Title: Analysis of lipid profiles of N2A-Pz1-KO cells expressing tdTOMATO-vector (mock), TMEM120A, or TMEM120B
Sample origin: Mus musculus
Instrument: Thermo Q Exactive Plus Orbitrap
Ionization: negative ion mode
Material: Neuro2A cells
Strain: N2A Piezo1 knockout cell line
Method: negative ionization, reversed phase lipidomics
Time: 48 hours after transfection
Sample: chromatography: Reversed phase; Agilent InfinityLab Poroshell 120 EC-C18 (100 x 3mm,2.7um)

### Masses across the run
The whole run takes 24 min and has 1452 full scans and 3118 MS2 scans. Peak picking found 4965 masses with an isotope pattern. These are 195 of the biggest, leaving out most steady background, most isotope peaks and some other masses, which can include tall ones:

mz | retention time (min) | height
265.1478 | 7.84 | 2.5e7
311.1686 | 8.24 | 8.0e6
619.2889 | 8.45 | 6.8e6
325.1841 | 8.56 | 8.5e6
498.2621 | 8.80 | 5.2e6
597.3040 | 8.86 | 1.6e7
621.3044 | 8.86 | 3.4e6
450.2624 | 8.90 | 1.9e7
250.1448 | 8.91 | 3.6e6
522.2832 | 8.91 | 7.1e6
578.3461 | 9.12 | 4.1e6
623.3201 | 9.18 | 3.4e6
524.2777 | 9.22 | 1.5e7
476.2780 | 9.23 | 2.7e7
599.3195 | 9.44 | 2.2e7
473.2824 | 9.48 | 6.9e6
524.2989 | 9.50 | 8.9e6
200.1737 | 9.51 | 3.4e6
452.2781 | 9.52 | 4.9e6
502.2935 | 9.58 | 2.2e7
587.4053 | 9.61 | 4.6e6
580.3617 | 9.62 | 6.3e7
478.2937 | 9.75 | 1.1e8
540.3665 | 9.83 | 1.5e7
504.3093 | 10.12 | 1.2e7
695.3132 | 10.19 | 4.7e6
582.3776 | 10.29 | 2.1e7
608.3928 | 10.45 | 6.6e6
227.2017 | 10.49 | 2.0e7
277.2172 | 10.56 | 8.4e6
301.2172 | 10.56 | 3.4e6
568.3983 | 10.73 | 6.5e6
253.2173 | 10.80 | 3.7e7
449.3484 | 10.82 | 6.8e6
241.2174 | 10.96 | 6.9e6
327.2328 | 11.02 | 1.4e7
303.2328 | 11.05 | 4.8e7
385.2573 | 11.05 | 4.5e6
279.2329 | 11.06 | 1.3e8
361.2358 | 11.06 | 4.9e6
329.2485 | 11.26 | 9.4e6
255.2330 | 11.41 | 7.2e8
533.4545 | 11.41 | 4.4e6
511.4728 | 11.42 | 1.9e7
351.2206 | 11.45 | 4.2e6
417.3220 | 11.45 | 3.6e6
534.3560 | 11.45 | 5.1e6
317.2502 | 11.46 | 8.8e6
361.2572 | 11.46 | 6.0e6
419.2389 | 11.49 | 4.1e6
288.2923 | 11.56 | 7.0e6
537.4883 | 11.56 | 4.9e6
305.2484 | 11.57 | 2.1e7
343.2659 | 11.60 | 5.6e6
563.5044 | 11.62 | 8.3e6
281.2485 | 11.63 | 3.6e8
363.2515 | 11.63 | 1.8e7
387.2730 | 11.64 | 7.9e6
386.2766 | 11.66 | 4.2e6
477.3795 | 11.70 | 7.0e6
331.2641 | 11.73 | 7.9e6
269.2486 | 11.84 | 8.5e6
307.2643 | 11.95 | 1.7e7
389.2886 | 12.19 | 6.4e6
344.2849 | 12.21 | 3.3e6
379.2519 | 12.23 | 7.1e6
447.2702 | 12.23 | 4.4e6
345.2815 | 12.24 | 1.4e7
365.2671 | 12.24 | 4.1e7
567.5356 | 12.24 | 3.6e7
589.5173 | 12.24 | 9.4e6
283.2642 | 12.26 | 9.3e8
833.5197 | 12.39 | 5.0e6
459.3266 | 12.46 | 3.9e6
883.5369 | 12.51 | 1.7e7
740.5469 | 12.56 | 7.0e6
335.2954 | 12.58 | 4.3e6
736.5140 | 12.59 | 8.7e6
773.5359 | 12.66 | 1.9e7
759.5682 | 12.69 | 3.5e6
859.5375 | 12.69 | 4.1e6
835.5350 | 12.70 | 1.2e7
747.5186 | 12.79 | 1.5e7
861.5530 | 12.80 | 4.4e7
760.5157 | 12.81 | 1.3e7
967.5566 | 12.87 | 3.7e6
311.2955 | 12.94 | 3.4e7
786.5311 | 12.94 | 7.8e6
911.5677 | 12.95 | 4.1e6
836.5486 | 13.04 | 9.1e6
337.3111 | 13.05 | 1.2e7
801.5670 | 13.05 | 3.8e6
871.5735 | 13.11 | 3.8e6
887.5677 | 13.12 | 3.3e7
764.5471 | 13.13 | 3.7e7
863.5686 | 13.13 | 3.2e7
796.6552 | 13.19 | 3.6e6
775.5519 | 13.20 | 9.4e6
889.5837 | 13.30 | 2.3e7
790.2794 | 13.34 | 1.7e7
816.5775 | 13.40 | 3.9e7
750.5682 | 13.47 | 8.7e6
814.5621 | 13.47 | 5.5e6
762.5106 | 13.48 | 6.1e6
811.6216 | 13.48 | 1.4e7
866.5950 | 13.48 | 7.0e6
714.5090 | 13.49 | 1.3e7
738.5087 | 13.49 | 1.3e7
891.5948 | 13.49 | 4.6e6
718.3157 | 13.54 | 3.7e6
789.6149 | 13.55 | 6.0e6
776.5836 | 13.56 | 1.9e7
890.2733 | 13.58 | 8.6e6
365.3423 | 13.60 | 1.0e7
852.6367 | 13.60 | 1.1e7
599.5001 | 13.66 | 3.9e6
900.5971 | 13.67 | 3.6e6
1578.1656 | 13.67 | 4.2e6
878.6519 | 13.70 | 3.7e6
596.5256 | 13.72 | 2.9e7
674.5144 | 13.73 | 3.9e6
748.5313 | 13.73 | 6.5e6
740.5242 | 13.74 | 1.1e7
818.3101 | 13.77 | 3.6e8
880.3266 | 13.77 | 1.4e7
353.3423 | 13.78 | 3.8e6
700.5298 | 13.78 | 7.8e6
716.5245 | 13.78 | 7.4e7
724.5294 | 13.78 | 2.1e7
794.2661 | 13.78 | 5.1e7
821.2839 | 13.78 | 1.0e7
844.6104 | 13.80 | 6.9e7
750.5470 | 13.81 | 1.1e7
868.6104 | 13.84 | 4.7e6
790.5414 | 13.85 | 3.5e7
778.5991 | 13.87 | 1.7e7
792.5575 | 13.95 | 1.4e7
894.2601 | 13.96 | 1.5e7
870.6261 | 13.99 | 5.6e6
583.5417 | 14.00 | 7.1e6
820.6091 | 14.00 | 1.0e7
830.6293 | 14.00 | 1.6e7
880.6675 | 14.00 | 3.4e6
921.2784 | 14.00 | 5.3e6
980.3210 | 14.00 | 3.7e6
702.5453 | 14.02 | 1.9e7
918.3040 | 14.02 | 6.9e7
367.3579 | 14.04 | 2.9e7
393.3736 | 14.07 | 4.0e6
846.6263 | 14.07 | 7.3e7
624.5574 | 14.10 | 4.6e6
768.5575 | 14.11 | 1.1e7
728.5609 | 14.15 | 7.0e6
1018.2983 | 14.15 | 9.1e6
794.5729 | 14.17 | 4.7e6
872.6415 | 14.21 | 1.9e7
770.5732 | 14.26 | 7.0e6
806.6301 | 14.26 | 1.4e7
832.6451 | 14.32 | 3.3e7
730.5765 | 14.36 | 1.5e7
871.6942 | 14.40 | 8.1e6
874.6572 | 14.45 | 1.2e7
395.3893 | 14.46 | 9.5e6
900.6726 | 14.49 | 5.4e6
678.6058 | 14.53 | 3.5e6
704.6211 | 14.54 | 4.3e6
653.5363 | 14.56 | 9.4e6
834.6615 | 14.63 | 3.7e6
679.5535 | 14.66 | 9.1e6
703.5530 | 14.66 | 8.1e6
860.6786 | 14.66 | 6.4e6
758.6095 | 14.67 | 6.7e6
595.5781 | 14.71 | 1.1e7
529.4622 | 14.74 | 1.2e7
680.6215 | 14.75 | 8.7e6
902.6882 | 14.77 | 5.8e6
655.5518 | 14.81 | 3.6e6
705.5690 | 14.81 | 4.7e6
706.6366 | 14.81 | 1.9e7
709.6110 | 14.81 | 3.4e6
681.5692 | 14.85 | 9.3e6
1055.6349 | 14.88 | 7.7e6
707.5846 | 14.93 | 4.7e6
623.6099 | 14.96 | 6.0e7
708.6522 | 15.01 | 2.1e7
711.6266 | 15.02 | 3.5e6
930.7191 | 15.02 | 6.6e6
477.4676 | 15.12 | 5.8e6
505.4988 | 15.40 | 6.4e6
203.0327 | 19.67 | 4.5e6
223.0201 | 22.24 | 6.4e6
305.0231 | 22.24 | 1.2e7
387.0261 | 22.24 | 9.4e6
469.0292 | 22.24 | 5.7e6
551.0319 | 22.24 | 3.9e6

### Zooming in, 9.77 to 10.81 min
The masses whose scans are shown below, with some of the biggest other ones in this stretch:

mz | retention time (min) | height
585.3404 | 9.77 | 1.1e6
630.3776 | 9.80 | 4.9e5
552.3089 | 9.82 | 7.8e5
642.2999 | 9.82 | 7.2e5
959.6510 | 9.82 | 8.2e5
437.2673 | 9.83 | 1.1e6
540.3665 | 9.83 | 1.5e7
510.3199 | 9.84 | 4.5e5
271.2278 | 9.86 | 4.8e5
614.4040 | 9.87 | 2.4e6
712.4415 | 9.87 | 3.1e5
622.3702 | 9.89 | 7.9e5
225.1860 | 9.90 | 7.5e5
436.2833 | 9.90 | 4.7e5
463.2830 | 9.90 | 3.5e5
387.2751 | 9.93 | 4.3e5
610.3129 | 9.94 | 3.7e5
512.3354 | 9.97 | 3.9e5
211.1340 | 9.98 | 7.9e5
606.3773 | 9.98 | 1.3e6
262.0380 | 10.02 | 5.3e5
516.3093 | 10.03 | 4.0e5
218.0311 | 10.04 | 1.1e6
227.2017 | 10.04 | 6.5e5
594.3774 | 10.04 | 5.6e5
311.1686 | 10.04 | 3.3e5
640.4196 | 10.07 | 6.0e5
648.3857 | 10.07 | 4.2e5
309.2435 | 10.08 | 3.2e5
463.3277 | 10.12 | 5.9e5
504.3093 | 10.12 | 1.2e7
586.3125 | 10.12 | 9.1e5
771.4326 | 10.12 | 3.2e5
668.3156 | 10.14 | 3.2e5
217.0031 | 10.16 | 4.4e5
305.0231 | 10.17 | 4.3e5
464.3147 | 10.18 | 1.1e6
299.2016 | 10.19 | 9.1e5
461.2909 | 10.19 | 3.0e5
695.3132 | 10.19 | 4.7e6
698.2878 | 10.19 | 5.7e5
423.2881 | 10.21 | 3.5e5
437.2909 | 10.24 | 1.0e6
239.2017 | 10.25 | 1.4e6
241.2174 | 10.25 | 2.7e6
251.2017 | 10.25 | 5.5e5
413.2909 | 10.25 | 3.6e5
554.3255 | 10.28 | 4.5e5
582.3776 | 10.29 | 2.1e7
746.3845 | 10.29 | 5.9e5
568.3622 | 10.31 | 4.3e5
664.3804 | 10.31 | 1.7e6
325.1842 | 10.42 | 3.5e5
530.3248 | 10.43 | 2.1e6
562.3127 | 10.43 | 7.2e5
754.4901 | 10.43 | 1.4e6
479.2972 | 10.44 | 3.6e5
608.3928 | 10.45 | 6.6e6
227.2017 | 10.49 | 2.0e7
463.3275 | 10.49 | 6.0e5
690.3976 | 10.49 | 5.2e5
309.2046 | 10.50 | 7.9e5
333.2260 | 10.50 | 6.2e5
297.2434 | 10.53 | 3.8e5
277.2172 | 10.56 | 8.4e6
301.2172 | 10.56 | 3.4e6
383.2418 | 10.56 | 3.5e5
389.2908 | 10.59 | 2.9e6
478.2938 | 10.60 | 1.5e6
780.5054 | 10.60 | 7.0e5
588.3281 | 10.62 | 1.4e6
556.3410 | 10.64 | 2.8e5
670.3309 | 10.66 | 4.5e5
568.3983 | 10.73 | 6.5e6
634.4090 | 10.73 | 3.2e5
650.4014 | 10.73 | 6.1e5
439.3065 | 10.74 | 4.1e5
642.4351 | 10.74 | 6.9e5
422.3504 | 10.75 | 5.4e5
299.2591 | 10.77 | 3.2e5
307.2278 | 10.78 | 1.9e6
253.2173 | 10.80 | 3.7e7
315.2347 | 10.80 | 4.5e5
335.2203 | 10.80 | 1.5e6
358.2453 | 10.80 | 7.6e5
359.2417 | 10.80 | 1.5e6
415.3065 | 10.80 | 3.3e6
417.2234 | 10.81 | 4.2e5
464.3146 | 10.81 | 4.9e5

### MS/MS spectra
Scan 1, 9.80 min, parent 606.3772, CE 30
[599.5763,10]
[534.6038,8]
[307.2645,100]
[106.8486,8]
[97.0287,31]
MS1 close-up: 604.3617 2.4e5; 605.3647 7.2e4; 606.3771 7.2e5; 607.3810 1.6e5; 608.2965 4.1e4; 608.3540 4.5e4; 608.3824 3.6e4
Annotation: Likely the lipid LPC 20:2 (C28H54NO7P, [M+CH3COO]-). A better scan would help confirm this. (p = 0.79).
Peaks:
97.0287: C5H5O2-
307.2645: C20H35O2-

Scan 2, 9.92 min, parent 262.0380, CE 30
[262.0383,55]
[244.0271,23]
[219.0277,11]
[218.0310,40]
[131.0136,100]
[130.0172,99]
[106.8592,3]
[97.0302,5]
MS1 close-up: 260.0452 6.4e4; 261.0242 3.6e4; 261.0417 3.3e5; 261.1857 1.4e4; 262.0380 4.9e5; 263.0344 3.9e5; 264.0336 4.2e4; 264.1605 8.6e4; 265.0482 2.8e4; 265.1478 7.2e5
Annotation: Reads as metal adduct ion. (p = 0.60)

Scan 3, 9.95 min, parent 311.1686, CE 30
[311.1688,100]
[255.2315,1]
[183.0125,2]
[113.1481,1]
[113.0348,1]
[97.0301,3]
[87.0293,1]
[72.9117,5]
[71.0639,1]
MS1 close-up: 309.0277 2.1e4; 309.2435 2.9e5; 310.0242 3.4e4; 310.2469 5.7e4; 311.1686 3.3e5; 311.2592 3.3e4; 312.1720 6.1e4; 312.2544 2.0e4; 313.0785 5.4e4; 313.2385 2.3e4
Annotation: By mass alone: 113.0348 C4H5N2O2-, 97.0301 C5H5O2-.

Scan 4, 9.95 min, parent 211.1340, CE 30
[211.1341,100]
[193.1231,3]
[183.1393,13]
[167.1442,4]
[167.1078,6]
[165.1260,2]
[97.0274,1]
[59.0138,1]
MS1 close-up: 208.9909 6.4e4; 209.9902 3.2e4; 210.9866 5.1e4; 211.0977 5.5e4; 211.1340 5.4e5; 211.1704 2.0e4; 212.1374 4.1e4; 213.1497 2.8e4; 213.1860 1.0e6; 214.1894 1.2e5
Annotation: Ion formula C12H19O3-; adduct and structure open. (p = 1.00).
Peaks:
59.0138: C2H3O2-
167.1078: C10H15O2- (C2H4O lost)
167.1442: C11H19O- (CO2 lost)
183.1393: C11H19O2- (CO lost)
193.1231: C12H17O2- (H2O lost)
211.1341: C12H19O3- (precursor)

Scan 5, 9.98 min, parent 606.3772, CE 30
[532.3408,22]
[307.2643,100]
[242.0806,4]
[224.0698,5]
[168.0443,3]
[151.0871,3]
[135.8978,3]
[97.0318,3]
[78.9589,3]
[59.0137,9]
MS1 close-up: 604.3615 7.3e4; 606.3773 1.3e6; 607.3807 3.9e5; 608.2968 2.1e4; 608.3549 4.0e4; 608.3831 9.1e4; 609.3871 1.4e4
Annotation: A weak lead: LPC 20:2, C28H54NO7P, [M+CH3COO]-. (p = 0.66).
Peaks:
59.0137: C2H3O2-
224.0698: C7H15NO5P-
307.2643: C20H35O2-
532.3408: C27H51NO7P- (C3H6O2 lost)

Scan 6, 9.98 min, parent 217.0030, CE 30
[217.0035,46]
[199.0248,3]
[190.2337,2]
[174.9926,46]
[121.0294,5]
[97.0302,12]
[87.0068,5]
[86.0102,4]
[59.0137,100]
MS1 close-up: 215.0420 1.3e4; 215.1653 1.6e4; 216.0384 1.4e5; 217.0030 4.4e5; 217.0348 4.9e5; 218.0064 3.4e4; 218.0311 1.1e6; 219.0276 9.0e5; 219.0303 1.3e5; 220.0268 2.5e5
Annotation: Losses from the precursor: C2H2O to 174.9926. By mass alone: 97.0302 C5H5O2-, 59.0137 C2H3O2-. Formula candidates: C6H6N2O5P-, score 0.14; C5H5N4O4S-, score 0.11. The spectrum may be mixed.

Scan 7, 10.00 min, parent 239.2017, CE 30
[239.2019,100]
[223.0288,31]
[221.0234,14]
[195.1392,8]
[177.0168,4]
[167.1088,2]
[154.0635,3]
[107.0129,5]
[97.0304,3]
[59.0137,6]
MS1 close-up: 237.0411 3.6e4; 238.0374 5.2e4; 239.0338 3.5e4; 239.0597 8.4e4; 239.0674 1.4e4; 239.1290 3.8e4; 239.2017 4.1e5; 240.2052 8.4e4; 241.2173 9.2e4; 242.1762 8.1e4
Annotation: Likely formula C15H28O2 ([M-H]-, ion C15H27O2-).

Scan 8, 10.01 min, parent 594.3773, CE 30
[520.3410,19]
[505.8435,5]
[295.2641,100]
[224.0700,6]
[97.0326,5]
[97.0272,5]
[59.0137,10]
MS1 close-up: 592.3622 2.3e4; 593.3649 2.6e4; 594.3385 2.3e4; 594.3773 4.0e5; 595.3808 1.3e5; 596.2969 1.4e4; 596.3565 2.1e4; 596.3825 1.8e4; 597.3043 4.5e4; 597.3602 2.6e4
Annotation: A weak lead: LPC 19:1, C27H54NO7P, [M+CH3COO]-. (p = 0.57).
Peaks:
59.0137: C2H3O2-
224.0700: C7H15NO5P-
295.2641: C19H35O2-
520.3410: C26H51NO7P- (C3H6O2 lost)

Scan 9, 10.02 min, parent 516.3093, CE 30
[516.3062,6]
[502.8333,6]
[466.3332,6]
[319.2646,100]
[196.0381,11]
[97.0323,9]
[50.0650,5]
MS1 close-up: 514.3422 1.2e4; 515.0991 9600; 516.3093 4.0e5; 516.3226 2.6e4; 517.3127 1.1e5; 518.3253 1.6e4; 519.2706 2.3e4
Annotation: LPE 21:3, C26H48NO7P, [M-H]-; lysophosphatidylethanolamine by its class-specific fragments.
Peaks:
196.0381: C5H11NO5P-
319.2646: C21H35O2-
516.3062: C26H47NO7P- (precursor)

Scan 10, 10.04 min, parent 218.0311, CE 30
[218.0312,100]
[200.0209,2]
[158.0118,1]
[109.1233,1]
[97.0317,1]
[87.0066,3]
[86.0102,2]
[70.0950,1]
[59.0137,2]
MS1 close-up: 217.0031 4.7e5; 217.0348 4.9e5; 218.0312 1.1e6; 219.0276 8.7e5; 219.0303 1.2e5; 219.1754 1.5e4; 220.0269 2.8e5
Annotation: Losses from the precursor: H2O to 200.0209. By mass alone: 59.0137 C2H3O2-.

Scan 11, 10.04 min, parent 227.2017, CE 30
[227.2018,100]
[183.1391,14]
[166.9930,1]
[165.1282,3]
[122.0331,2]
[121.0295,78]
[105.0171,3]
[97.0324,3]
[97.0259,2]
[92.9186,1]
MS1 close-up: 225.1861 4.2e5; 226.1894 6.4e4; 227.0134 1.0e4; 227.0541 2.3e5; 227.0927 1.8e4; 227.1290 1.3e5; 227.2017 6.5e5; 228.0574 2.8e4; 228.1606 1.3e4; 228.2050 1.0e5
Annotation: Likely formula C14H28O2 ([M-H]-, ion C14H27O2-).

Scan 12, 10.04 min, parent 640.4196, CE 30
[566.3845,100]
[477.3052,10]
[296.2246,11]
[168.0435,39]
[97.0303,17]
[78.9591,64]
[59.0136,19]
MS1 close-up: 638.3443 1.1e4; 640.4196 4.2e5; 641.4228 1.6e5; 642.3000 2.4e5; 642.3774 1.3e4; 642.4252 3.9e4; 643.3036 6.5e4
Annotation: Formula candidates: C31H63NO10P-, score 0.81. Under C31H63NO10P-: peaks explained: 566.3845 C28H57NO8P-, 296.2246 C17H30NO3-, 168.0435 C4H11NO4P-, 97.0303 C5H5O2-, 78.9591 O3P-, 59.0136 C2H3O2-.

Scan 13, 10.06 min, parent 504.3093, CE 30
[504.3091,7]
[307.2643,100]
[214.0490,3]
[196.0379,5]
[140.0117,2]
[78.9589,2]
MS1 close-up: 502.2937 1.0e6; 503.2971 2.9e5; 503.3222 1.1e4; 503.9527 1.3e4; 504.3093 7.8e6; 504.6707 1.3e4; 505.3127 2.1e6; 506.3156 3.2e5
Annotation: Fragments are those of a lysophosphatidylethanolamine. Mass fits LPE 20:2, C25H48NO7P, as [M-H]-.
Peaks:
196.0379: C5H11NO5P-
307.2643: C20H35O2-
504.3091: C25H47NO7P- (precursor)

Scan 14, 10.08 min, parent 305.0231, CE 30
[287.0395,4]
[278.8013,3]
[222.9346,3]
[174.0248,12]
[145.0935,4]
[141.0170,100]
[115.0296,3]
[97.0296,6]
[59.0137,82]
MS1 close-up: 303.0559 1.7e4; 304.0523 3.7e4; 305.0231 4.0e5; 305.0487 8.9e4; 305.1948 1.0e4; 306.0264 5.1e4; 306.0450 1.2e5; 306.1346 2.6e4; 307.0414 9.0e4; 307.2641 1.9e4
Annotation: Reads as salt cluster ion (C8H12O8Na3-). (p = 0.96)

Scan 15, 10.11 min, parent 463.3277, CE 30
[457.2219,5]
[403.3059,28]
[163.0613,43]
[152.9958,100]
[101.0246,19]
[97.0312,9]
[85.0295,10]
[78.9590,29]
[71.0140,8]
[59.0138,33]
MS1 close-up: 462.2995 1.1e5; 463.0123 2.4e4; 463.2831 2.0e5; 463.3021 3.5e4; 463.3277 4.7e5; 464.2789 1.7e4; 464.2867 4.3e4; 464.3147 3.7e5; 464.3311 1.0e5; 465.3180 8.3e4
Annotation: Losses from the precursor: C2H4O2 to 403.3059. By mass alone: 101.0246 C4H5O3-, 85.0295 C4H5O2-, 71.0140 C3H3O2-, 59.0138 C2H3O2-.

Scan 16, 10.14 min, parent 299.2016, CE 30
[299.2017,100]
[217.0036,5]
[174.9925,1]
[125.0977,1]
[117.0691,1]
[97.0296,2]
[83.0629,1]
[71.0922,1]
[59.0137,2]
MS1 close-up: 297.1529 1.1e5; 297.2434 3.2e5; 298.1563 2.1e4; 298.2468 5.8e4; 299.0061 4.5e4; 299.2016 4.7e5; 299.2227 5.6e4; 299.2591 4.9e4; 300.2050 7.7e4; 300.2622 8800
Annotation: Ion formula probably C20H27O2-.

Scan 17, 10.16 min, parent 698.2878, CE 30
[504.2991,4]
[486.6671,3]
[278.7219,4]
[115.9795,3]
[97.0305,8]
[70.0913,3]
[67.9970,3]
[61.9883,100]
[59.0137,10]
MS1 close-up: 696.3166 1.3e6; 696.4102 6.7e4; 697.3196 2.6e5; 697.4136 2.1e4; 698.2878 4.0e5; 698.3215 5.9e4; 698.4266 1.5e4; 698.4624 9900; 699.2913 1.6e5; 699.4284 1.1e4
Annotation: By mass alone: 97.0305 C5H5O2-, 59.0137 C2H3O2-.

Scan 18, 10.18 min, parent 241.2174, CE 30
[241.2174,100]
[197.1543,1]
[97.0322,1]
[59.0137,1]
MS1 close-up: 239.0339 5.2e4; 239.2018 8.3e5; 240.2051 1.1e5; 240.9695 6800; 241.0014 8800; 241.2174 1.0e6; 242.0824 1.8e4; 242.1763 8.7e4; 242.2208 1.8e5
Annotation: Likely formula C15H30O2 ([M-H]-, ion C15H29O2-). (p = 0.76).
Peaks:
59.0137: C2H3O2-
197.1543: C12H21O2- (C3H8 lost)
241.2174: C15H29O2- (precursor)

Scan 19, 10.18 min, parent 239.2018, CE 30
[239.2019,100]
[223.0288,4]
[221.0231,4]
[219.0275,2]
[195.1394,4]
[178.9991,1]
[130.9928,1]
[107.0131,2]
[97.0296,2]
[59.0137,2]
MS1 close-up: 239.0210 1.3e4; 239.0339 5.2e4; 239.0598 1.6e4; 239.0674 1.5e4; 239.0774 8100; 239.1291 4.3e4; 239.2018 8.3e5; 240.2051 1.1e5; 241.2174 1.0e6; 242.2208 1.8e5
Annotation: Likely formula C15H28O2 ([M-H]-, ion C15H27O2-).

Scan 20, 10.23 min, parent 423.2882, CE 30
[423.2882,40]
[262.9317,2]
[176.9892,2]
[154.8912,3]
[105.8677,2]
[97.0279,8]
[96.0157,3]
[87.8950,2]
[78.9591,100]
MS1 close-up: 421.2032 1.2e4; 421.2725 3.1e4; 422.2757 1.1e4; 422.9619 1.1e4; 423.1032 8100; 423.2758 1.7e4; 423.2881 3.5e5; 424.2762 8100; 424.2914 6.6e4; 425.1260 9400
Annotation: A weak lead: LPA O-18:0, C21H45O6P, [M-H]-. (p = 0.59).
Peaks:
78.9591: O3P-
423.2882: C21H44O6P- (precursor)

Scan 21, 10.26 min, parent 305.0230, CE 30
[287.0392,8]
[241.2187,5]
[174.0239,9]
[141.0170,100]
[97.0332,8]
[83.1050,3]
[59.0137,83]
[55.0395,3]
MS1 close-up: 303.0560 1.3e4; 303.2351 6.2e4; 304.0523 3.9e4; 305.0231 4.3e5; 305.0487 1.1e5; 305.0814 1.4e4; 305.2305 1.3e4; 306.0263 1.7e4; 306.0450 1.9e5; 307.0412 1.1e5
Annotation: Reads as salt cluster ion (C8H12O8Na3-). (p = 0.96)

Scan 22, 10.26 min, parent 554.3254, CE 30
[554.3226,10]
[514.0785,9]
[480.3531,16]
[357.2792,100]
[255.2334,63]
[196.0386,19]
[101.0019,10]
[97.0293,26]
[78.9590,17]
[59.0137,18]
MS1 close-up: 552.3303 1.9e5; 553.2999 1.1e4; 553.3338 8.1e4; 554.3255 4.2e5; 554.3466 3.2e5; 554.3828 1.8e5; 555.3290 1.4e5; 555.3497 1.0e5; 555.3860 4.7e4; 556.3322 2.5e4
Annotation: Likely the lipid LPE 24:5 (C29H50NO7P, [M-H]-). (p = 0.78) The spectrum may be mixed.
Peaks:
59.0137: C2H3O2-
78.9590: O3P-
97.0293: C5H5O2-
101.0019: H6O4P-
196.0386: C5H11NO5P-
255.2334: C16H31O2-
357.2792: C24H37O2-
554.3226: C29H49NO7P- (precursor)

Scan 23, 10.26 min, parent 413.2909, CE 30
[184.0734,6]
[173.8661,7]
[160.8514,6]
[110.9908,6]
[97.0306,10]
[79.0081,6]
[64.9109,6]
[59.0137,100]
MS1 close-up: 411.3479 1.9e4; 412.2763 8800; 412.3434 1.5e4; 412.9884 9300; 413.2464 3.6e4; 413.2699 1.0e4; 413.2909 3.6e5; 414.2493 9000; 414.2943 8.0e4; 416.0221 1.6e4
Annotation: Ion formula probably C23H41O6-. (p = 0.72).
Peaks:
59.0137: C2H3O2-
97.0306: C5H5O2-

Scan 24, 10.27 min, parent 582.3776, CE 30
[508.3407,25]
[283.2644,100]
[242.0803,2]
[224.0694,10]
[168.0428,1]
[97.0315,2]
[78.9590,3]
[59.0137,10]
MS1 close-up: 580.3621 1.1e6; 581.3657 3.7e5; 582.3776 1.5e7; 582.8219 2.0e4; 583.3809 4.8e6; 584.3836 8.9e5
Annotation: LPC 18:0, C26H54NO7P, [M+CH3COO]- (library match).
Peaks:
78.9590: O3P-
168.0428: C4H11NO4P-
224.0694: C7H15NO5P-
242.0803: C7H17NO6P-
283.2644: C18H35O2-
508.3407: C25H51NO7P- (C3H6O2 lost)

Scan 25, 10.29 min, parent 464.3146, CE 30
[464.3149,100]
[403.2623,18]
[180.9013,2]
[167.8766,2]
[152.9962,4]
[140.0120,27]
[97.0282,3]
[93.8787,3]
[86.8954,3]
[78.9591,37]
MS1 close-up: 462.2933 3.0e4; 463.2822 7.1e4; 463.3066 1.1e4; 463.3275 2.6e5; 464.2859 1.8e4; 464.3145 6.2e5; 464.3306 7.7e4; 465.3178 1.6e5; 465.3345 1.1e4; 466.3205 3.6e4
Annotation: Likely the lipid LPE O-18:1 (C23H48NO6P, [M-H]-). (p = 0.79).
Peaks:
78.9591: O3P-
140.0120: C2H7NO4P-
152.9962: C3H6O5P-
403.2623: C21H40O5P- (C2H7NO lost)
464.3149: C23H47NO6P- (precursor)

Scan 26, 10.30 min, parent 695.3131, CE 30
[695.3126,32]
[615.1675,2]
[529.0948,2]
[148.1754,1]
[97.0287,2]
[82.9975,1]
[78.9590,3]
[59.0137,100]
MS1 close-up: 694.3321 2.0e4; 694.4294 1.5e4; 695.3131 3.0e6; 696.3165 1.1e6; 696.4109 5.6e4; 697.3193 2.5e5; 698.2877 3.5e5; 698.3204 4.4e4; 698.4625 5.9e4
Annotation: By mass alone: 59.0137 C2H3O2-. Formula candidates: C42H48O7P-, score 0.31.

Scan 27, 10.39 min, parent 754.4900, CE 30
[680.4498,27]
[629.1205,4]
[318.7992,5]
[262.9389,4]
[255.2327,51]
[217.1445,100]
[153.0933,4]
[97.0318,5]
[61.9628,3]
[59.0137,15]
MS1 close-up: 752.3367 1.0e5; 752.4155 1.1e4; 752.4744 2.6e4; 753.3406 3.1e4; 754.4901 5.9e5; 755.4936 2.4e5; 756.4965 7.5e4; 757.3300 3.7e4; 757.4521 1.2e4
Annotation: By mass alone: 59.0137 C2H3O2-. Formula candidates: C44H68NO9-, score 0.45.

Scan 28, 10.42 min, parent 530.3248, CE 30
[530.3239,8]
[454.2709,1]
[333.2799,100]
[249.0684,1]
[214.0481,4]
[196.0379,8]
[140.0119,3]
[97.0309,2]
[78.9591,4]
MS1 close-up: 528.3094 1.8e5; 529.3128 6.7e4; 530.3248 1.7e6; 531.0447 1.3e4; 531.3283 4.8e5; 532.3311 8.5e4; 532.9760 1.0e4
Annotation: [M-H]- of LPE 22:3, C27H50NO7P (rule-based lipid annotation).
Peaks:
196.0379: C5H11NO5P-
214.0481: C5H13NO6P-
333.2799: C22H37O2-
530.3239: C27H49NO7P- (precursor)

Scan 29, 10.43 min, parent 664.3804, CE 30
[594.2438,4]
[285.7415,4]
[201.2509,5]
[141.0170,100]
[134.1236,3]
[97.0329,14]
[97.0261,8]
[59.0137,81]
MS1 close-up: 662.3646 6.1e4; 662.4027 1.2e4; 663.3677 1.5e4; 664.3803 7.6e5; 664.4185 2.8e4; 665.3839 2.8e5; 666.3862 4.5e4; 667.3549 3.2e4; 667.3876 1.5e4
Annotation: Ion C39H47FN7O2-; neutral C39H48FN7O2, RDBE 19; structure open.
Peaks:
59.0137: C2H3O2-
97.0329: C5H4FN-•

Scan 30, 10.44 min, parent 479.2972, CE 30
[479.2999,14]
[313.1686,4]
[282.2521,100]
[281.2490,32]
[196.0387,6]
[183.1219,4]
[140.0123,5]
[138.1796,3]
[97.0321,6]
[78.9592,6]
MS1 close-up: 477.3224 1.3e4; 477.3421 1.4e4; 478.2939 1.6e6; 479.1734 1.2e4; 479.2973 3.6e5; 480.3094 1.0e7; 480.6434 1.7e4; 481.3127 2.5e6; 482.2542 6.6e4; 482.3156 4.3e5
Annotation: Ion formula C23H45NO7P-; adduct and structure open. What was isolated is the M+1 isotope of that ion.

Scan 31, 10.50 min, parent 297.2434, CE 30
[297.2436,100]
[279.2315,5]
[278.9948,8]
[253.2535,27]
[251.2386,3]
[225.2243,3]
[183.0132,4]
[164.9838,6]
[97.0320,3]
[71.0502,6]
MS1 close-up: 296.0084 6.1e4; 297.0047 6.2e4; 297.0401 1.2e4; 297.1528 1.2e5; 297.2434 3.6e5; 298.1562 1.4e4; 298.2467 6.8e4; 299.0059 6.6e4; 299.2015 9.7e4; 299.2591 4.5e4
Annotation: Ion formula C18H33O3-; adduct and structure open. (p = 1.00).
Peaks:
71.0502: C4H7O-
251.2386: C17H31O- (CH2O2 lost)
253.2535: C17H33O- (CO2 lost)
279.2315: C18H31O2- (H2O lost)
297.2436: C18H33O3- (precursor)

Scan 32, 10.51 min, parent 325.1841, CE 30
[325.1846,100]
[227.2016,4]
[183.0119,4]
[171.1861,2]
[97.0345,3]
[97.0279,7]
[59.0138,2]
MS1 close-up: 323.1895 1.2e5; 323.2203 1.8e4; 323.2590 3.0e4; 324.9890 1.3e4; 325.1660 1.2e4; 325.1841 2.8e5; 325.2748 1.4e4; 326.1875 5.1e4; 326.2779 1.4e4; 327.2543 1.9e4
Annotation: Ion formula probably C18H29O3S-. The call may need more than this one scan.

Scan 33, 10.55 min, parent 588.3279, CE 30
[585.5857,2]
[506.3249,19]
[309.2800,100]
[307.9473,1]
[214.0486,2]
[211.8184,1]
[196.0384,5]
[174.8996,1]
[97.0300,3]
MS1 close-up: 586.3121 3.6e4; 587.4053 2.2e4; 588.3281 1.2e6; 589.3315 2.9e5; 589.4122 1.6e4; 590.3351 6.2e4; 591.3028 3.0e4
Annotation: Formula candidates: C29H51NO9P-, score 0.32.

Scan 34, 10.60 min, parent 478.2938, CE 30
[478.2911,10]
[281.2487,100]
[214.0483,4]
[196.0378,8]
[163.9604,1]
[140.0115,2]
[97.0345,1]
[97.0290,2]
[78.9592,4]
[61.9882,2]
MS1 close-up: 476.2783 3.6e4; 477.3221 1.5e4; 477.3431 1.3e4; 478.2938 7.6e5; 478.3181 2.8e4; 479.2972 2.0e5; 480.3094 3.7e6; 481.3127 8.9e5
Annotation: Lipid: LPE 18:1 (C23H46NO7P, [M-H]-). Double-bond position and branching are not determined.
Peaks:
78.9592: O3P-
196.0378: C5H11NO5P-
281.2487: C18H33O2-
478.2911: C23H45NO7P- (precursor)

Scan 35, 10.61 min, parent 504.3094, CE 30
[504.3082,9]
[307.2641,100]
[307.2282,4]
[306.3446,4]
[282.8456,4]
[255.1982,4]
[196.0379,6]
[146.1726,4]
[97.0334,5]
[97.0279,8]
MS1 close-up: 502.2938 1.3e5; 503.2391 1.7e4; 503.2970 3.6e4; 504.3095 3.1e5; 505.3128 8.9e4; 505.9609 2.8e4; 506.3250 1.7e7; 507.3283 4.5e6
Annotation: Lipid: LPE 20:2 (C25H48NO7P, [M-H]-).
Peaks:
196.0379: C5H11NO5P-
307.2641: C20H35O2-
504.3082: C25H47NO7P- (precursor)

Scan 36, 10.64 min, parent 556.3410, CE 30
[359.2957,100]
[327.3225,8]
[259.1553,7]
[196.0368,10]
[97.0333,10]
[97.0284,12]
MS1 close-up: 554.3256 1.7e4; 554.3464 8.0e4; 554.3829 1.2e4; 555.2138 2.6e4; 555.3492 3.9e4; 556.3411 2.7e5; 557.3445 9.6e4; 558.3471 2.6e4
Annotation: Fragments are those of a lysophosphatidylethanolamine. Mass fits LPE 24:4, C29H52NO7P, as [M-H]-.
Peaks:
97.0284: C5H5O2-
196.0368: C5H11NO5P-
359.2957: C24H39O2-

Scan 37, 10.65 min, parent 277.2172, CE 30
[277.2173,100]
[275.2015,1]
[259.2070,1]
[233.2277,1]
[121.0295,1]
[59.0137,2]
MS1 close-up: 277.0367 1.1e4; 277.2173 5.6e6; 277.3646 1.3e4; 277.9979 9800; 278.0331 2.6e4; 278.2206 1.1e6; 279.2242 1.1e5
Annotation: Ion formula C18H29O2-; adduct and structure open. (p = 1.00). Class: Fatty Acyls.
Peaks:
59.0137: C2H3O2-
121.0295: C7H5O2-
233.2277: C17H29- (CO2 lost)
259.2070: C18H27O- (H2O lost)
277.2173: C18H29O2- (precursor)

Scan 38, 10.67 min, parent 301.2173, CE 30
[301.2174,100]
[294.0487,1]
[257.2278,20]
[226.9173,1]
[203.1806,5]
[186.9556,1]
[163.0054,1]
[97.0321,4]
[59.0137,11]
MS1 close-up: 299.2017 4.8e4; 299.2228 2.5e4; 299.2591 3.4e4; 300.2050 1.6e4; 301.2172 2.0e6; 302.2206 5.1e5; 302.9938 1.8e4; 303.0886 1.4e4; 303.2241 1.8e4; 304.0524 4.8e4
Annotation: Ion formula C20H29O2-; adduct and structure open. (p = 1.00).
Peaks:
59.0137: C2H3O2-
203.1806: C15H23- (C5H6O2 lost)
257.2278: C19H29- (CO2 lost)
301.2174: C20H29O2- (precursor)

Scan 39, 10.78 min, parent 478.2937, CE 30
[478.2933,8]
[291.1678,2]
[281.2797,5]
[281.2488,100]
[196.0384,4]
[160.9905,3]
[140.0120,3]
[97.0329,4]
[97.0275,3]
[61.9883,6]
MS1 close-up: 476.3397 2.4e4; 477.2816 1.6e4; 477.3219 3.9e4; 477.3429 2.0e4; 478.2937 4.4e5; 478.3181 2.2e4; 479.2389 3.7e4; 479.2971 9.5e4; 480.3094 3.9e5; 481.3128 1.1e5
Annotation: [M-H]- of LPE 18:1, C23H46NO7P (rule-based lipid annotation).
Peaks:
281.2488: C18H33O2-
478.2933: C23H45NO7P- (precursor)

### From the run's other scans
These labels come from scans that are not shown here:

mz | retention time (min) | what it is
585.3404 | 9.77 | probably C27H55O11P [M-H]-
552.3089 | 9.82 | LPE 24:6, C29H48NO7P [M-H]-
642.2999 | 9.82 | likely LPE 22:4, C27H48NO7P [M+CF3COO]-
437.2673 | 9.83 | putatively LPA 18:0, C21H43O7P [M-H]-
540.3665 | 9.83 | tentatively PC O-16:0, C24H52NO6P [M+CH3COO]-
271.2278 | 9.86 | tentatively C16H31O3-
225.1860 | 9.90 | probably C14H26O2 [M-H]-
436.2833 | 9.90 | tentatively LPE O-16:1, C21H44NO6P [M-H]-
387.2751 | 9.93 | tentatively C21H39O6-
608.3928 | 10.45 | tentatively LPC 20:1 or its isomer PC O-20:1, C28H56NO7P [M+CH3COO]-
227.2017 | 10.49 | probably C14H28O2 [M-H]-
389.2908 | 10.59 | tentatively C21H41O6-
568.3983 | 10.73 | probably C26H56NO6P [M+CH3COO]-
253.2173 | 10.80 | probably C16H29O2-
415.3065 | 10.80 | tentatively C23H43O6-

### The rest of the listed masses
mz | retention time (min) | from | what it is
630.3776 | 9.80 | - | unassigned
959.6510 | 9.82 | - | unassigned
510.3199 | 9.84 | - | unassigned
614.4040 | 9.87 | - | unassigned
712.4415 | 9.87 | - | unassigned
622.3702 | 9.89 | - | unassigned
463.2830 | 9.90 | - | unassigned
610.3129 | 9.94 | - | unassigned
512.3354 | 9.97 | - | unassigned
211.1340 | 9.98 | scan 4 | C12H19O3-
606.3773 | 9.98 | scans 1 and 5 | likely LPC 20:2, C28H54NO7P [M+CH3COO]-
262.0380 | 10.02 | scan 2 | probably a metal adduct ion
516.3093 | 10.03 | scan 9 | LPE 21:3, C26H48NO7P [M-H]-
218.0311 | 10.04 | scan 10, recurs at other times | unassigned (perhaps background, or a peak's tail)
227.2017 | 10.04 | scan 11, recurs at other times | probably C14H28O2 [M-H]- (perhaps background, or a peak's tail)
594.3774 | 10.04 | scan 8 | tentatively LPC 19:1, C27H54NO7P [M+CH3COO]-
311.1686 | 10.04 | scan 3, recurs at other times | unassigned (perhaps background, or a peak's tail)
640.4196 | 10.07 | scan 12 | unassigned
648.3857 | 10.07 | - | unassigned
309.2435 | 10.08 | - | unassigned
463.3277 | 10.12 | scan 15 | unassigned
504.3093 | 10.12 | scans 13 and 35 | LPE 20:2, C25H48NO7P [M-H]-
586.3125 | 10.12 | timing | probably [M-H+CH3COONa]- of the molecule that gives 504.3093 (LPE 20:2)
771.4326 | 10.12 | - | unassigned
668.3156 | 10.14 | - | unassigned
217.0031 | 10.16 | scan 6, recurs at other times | unassigned (perhaps background, or a peak's tail)
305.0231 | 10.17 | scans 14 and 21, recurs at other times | probably a salt cluster ion (perhaps background, or a peak's tail)
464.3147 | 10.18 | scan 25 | likely LPE O-18:1, C23H48NO6P [M-H]-
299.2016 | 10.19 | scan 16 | tentatively C20H27O2-
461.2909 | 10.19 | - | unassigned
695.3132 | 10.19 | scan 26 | unassigned
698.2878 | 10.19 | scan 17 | unassigned
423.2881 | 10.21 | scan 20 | tentatively LPA O-18:0, C21H45O6P [M-H]-
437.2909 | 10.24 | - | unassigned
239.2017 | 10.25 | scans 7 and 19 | probably C15H28O2 [M-H]-
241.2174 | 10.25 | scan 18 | probably C15H30O2 [M-H]-
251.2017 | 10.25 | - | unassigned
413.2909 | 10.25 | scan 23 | tentatively C23H41O6-
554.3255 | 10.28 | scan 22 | likely LPE 24:5, C29H50NO7P [M-H]- (the spectrum may be mixed)
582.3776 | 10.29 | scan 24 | putatively LPC 18:0, C26H54NO7P [M+CH3COO]-
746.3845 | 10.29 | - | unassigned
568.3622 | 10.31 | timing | probably [M+HCOO]- of the molecule that gives 582.3776 (putatively LPC 18:0)
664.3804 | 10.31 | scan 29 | C39H47FN7O2-
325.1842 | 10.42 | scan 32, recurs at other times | tentatively C18H29O3S- (perhaps background, or a peak's tail)
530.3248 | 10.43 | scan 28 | LPE 22:3, C27H50NO7P [M-H]-
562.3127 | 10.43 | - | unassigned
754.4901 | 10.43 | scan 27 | unassigned
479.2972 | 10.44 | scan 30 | perhaps an isotope peak of C23H45NO7P-
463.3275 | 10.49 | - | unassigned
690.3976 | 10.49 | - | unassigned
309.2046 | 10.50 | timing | probably [M-H+CH3COONa]- of the molecule that gives 227.2017 (C14H28O2)
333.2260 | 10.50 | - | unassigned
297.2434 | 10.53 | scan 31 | C18H33O3-
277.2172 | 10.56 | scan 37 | C18H29O2-
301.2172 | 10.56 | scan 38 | C20H29O2-
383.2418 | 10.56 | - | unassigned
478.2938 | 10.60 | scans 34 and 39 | LPE 18:1, C23H46NO7P [M-H]-
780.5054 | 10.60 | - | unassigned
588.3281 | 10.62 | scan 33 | unassigned
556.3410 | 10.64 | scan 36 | LPE 24:4, C29H52NO7P [M-H]-
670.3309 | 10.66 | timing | probably [M+CF3COO]- of the molecule that gives 556.3410 (LPE 24:4)
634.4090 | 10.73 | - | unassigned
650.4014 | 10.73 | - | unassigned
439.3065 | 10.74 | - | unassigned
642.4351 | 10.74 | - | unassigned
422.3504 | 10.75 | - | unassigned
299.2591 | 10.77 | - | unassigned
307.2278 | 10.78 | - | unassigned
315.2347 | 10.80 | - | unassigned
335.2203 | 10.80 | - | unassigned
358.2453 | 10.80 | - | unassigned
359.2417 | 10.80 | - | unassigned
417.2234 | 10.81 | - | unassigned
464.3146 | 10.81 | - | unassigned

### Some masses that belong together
- At 10.12 min, 2 masses probably come from one molecule, LPE 20:2 (C25H48NO7P): 504.3093 [M-H]- and 586.3125 [M-H+CH3COONa]-.
- At 10.29 min, 2 masses probably come from one molecule, putatively LPC 18:0 (C26H54NO7P): 582.3776 [M+CH3COO]- and 568.3622 [M+HCOO]-.
- At 10.49 min, 2 masses probably come from one molecule, C14H28O2: 227.2017 [M-H]- and 309.2046 [M-H+CH3COONa]-.
- At 10.64 min, 2 masses probably come from one molecule, LPE 24:4 (C29H52NO7P): 556.3410 [M-H]- and 670.3309 [M+CF3COO]-.